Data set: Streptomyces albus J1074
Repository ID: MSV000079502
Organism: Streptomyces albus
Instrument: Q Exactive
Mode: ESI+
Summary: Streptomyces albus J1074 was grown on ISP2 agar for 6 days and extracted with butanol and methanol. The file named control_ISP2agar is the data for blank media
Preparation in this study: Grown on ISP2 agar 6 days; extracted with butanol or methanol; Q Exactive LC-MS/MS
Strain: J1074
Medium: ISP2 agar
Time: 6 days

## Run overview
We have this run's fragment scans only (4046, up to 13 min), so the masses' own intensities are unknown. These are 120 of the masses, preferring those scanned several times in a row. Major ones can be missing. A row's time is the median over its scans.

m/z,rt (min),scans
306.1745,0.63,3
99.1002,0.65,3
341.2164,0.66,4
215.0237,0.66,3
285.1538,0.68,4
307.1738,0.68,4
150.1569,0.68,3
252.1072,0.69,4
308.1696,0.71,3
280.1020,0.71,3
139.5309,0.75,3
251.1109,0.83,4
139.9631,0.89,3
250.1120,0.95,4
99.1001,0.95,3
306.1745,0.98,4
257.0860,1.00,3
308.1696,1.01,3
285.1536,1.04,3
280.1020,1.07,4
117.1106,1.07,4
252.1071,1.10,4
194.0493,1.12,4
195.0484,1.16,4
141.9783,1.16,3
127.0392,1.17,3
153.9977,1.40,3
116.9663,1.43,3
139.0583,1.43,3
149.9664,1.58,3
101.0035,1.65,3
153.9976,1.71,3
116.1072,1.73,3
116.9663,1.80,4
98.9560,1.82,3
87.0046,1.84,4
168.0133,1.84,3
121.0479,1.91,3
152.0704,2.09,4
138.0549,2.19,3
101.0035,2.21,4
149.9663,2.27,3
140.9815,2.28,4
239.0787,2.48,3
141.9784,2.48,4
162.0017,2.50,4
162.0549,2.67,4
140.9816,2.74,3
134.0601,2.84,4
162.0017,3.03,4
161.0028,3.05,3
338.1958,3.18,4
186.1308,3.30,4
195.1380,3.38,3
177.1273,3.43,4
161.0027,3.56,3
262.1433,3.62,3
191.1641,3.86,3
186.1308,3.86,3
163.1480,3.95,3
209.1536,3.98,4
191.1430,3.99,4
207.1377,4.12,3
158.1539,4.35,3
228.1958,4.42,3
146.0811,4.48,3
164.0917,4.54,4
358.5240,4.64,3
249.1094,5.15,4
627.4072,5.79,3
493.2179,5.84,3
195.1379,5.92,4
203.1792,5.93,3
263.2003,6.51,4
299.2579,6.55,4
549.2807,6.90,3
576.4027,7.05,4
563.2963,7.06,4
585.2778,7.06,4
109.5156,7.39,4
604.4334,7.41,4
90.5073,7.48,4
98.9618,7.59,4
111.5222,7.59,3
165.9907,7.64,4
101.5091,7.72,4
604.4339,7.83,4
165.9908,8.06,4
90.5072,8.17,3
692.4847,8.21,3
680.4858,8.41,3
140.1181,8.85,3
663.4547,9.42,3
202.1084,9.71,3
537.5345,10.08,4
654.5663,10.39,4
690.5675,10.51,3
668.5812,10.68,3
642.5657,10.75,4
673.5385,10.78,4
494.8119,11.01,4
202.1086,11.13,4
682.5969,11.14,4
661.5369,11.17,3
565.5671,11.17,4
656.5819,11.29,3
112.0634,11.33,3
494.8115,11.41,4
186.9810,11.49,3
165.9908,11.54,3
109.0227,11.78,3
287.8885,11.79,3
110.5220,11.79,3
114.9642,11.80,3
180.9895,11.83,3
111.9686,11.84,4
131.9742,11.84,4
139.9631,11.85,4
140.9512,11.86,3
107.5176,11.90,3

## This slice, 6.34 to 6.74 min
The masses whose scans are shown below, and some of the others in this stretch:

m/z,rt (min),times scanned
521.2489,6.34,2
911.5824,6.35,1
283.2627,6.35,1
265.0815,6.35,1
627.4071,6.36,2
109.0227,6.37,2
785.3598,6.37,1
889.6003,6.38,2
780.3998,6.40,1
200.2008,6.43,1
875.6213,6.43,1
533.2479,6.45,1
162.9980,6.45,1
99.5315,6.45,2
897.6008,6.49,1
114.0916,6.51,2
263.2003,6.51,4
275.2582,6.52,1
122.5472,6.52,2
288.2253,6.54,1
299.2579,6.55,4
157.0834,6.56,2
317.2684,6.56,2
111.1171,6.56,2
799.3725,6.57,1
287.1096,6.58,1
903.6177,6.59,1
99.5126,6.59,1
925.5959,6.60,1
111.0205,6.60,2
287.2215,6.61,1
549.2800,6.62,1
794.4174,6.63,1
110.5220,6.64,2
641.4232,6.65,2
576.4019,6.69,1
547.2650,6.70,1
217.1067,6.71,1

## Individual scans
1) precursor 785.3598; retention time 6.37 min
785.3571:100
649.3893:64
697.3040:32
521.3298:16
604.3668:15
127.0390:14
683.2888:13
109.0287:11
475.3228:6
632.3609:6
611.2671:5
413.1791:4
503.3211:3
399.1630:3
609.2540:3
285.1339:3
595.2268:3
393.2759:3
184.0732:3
Fragments with one fitting formula: 127.0390 C6H7O3+, 109.0287 C6H5O2+. No formula scored well. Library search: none.

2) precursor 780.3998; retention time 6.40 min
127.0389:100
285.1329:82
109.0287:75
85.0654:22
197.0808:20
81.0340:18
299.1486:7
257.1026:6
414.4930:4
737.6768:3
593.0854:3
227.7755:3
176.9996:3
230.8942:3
Fragments with one fitting formula: 127.0389 C6H7O3+, 109.0287 C6H5O2+, 85.0654 C5H9O+, 81.0340 C5H5O+. No formula scored well. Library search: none.

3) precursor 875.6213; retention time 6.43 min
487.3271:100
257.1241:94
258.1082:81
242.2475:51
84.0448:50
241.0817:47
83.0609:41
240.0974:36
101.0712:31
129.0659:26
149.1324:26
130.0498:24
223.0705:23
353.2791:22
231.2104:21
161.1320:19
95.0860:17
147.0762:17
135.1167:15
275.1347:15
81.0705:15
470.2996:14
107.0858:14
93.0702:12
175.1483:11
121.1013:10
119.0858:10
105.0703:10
Fragments with one fitting formula: 149.1324 C11H17+, 129.0659 C5H9N2O2+, 101.0712 C4H9N2O+, 84.0448 C4H6NO+, 83.0609 C4H7N2+. Possible markers: 84.0448 (glutamate or glutamine fragment). No formula scored well. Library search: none.

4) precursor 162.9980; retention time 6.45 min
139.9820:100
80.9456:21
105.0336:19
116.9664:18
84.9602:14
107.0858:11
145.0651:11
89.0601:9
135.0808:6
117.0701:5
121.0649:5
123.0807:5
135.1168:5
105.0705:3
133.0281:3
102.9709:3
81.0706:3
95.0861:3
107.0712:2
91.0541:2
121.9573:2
No formula scored well. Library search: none.

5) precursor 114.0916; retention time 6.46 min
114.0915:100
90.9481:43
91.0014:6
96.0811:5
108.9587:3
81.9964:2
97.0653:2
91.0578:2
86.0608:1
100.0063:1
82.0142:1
Losses from the precursor: H2O to 96.0811. Fragment formulas: 97.0653 C6H9O+, 96.0811 C6H10N+. Ion formula C6H12NO+; adduct and structure open.

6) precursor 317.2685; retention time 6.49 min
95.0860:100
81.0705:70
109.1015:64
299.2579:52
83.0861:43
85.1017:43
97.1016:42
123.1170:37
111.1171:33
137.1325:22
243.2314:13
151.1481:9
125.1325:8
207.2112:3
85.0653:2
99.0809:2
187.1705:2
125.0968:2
Lipid MG 15:0 (C18H36O4, [M+H]+); chains and positions are not fixed. Estimated probability 0.97.

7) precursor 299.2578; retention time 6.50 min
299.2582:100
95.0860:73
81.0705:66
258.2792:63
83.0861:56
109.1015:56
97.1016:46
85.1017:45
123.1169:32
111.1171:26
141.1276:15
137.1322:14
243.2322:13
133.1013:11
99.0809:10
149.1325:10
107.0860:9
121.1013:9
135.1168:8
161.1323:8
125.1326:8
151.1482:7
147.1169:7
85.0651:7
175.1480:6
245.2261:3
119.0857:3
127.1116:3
Elutes with scan 6, and together they fit one molecule, C18H36O4, as [M+H]+ there and [M+H-H2O]+ here. That would make the ion C18H35O3+.

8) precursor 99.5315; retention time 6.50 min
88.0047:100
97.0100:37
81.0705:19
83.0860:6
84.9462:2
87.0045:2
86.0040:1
No formula scored well. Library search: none.

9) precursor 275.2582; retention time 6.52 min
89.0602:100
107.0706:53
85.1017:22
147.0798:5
Likely 2-(2-dodecoxyethoxy)ethanol, CCCCCCCCCCCCOCCOCCO or a close isomer (C16H34O3, [M+H]+). Estimated probability 0.76. Class: Organooxygen compounds.

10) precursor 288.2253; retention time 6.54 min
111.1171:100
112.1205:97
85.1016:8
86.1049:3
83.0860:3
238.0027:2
Ion C16H31O4+, likely [M+H]+ of C16H30O4; structure open. What was isolated is the M+1 isotope of that ion. Estimated probability 0.71.

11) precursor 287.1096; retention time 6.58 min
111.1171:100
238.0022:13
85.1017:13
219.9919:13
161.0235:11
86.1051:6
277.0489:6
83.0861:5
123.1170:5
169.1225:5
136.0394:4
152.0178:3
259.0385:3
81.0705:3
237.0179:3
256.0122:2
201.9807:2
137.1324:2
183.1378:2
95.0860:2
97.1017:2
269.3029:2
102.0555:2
Fragments with one fitting formula: 123.1170 C9H15+, 85.1017 C6H13+, 83.0861 C6H11+. Candidate ion formulas, none certain: C17H19O2S+, score 0.16; C11H20NaO7+, score 0.08. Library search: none.

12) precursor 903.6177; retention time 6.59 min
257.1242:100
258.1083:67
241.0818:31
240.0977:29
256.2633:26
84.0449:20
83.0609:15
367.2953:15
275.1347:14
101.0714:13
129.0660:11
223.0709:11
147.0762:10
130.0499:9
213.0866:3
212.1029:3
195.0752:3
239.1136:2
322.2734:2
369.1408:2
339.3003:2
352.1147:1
Fragments with one fitting formula: 147.0762 C5H11N2O3+, 129.0660 C5H9N2O2+, 101.0714 C4H9N2O+, 84.0449 C4H6NO+, 83.0609 C4H7N2+. Possible markers: 84.0449 (glutamate or glutamine fragment). No formula scored well. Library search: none.

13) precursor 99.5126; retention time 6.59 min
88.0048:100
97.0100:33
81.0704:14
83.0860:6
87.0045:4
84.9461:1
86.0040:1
No formula scored well. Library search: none.

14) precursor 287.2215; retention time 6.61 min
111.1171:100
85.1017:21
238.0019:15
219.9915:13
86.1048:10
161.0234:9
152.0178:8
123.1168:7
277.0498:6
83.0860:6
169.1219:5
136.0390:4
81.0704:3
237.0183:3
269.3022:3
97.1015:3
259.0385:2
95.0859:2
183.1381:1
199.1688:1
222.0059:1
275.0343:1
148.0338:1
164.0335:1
Ion C16H31O4+, likely [M+H]+ of C16H30O4; structure open. Estimated probability 0.77.
Possible structures for C16H30O4 [M+H]+ (probability): 2,2,4-Trimethyl-1,3-pentadienol diisobutyrate, CC(C)C(=O)OCC(C)(C)C(OC(=O)C(C)C)C(C)C 25%; 2,4,4-trimethylpentane-1,3-diyl bis(2-methylpropanoate), CC(C)C(=O)OCC(C)C(OC(=O)C(C)C)C(C)(C)C 5%; something else 70%

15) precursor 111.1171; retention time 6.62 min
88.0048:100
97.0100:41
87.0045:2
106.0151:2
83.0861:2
Tentative composition C8H15+. Some main peaks are unassigned, so the spectrum may be mixed.

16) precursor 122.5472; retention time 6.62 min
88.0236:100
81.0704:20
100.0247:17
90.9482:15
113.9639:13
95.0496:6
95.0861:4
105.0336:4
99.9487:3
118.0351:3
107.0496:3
No formula scored well. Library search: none.

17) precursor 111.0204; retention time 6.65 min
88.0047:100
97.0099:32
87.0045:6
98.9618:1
Ion C2H8O3P+, likely [M+H]+ of C2H7O3P; structure open. Some main peaks are unassigned, so the spectrum may be mixed.

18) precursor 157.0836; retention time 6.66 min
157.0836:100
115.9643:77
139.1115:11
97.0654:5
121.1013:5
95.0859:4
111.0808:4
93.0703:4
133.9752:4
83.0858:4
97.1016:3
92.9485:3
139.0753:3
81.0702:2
No formula scored well. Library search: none.

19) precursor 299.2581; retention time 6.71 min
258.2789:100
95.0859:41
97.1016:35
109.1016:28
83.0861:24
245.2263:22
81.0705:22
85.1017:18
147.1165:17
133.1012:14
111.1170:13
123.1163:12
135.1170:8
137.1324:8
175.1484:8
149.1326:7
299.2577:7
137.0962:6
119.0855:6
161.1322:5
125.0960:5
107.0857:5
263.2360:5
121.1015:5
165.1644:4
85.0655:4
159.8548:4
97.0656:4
This mass peaks at the same time as that of scan 6, and the two masses fit one molecule, C18H36O4, as [M+H]+ there and [M+H-H2O]+ here. So this ion is probably C18H35O3+.
Possible structures for C18H34O3 [M+H]+ (probability): FA 18:1+1O, CCCCCCCCC1OC1CCCCCCCC(=O)O 7%; something else 93%

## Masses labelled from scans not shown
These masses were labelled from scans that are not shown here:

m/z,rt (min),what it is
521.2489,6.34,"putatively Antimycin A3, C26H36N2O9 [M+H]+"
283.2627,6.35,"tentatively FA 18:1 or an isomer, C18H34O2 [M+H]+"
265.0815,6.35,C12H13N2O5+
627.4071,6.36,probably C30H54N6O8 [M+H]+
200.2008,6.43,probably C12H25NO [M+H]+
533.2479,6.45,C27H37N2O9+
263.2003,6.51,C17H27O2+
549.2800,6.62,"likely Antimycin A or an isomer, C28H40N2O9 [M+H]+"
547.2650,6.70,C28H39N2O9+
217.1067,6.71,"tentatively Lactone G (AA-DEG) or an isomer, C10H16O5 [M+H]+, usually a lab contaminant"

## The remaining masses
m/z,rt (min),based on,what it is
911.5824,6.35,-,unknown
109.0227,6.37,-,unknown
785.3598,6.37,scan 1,unknown
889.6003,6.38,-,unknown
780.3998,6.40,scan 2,unknown
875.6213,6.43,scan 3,unknown
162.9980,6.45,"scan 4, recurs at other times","unknown (perhaps background, or a peak's tail)"
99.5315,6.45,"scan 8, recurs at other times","unknown (perhaps background, or a peak's tail)"
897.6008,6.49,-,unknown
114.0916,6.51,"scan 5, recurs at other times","probably C6H12NO+ (perhaps background, or a peak's tail)"
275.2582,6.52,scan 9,"likely 2-(2-dodecoxyethoxy)ethanol or an isomer, C16H34O3 [M+H]+, usually a lab contaminant"
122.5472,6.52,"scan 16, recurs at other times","unknown (perhaps background, or a peak's tail)"
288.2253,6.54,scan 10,perhaps an isotope peak of C16H31O4+
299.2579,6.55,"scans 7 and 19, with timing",probably [M+H-H2O]+ of the molecule that gives 317.2684 (MG 15:0)
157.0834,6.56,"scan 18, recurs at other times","unknown (perhaps background, or a peak's tail)"
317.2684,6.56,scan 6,"MG 15:0, C18H36O4 [M+H]+"
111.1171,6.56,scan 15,tentatively C8H15+ (the spectrum may be mixed)
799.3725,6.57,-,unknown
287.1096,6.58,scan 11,unknown
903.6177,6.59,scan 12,unknown
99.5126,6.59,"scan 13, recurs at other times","unknown (perhaps background, or a peak's tail)"
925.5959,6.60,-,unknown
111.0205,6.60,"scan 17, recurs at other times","probably C2H7O3P [M+H]+ (the spectrum may be mixed) (perhaps background, or a peak's tail)"
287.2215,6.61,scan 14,probably C16H30O4 [M+H]+
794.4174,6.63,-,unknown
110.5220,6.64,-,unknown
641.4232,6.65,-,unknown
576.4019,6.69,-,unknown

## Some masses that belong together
- At 6.56 min, 2 masses probably come from one molecule, MG 15:0 (C18H36O4): 317.2684 [M+H]+ and 299.2579 [M+H-H2O]+.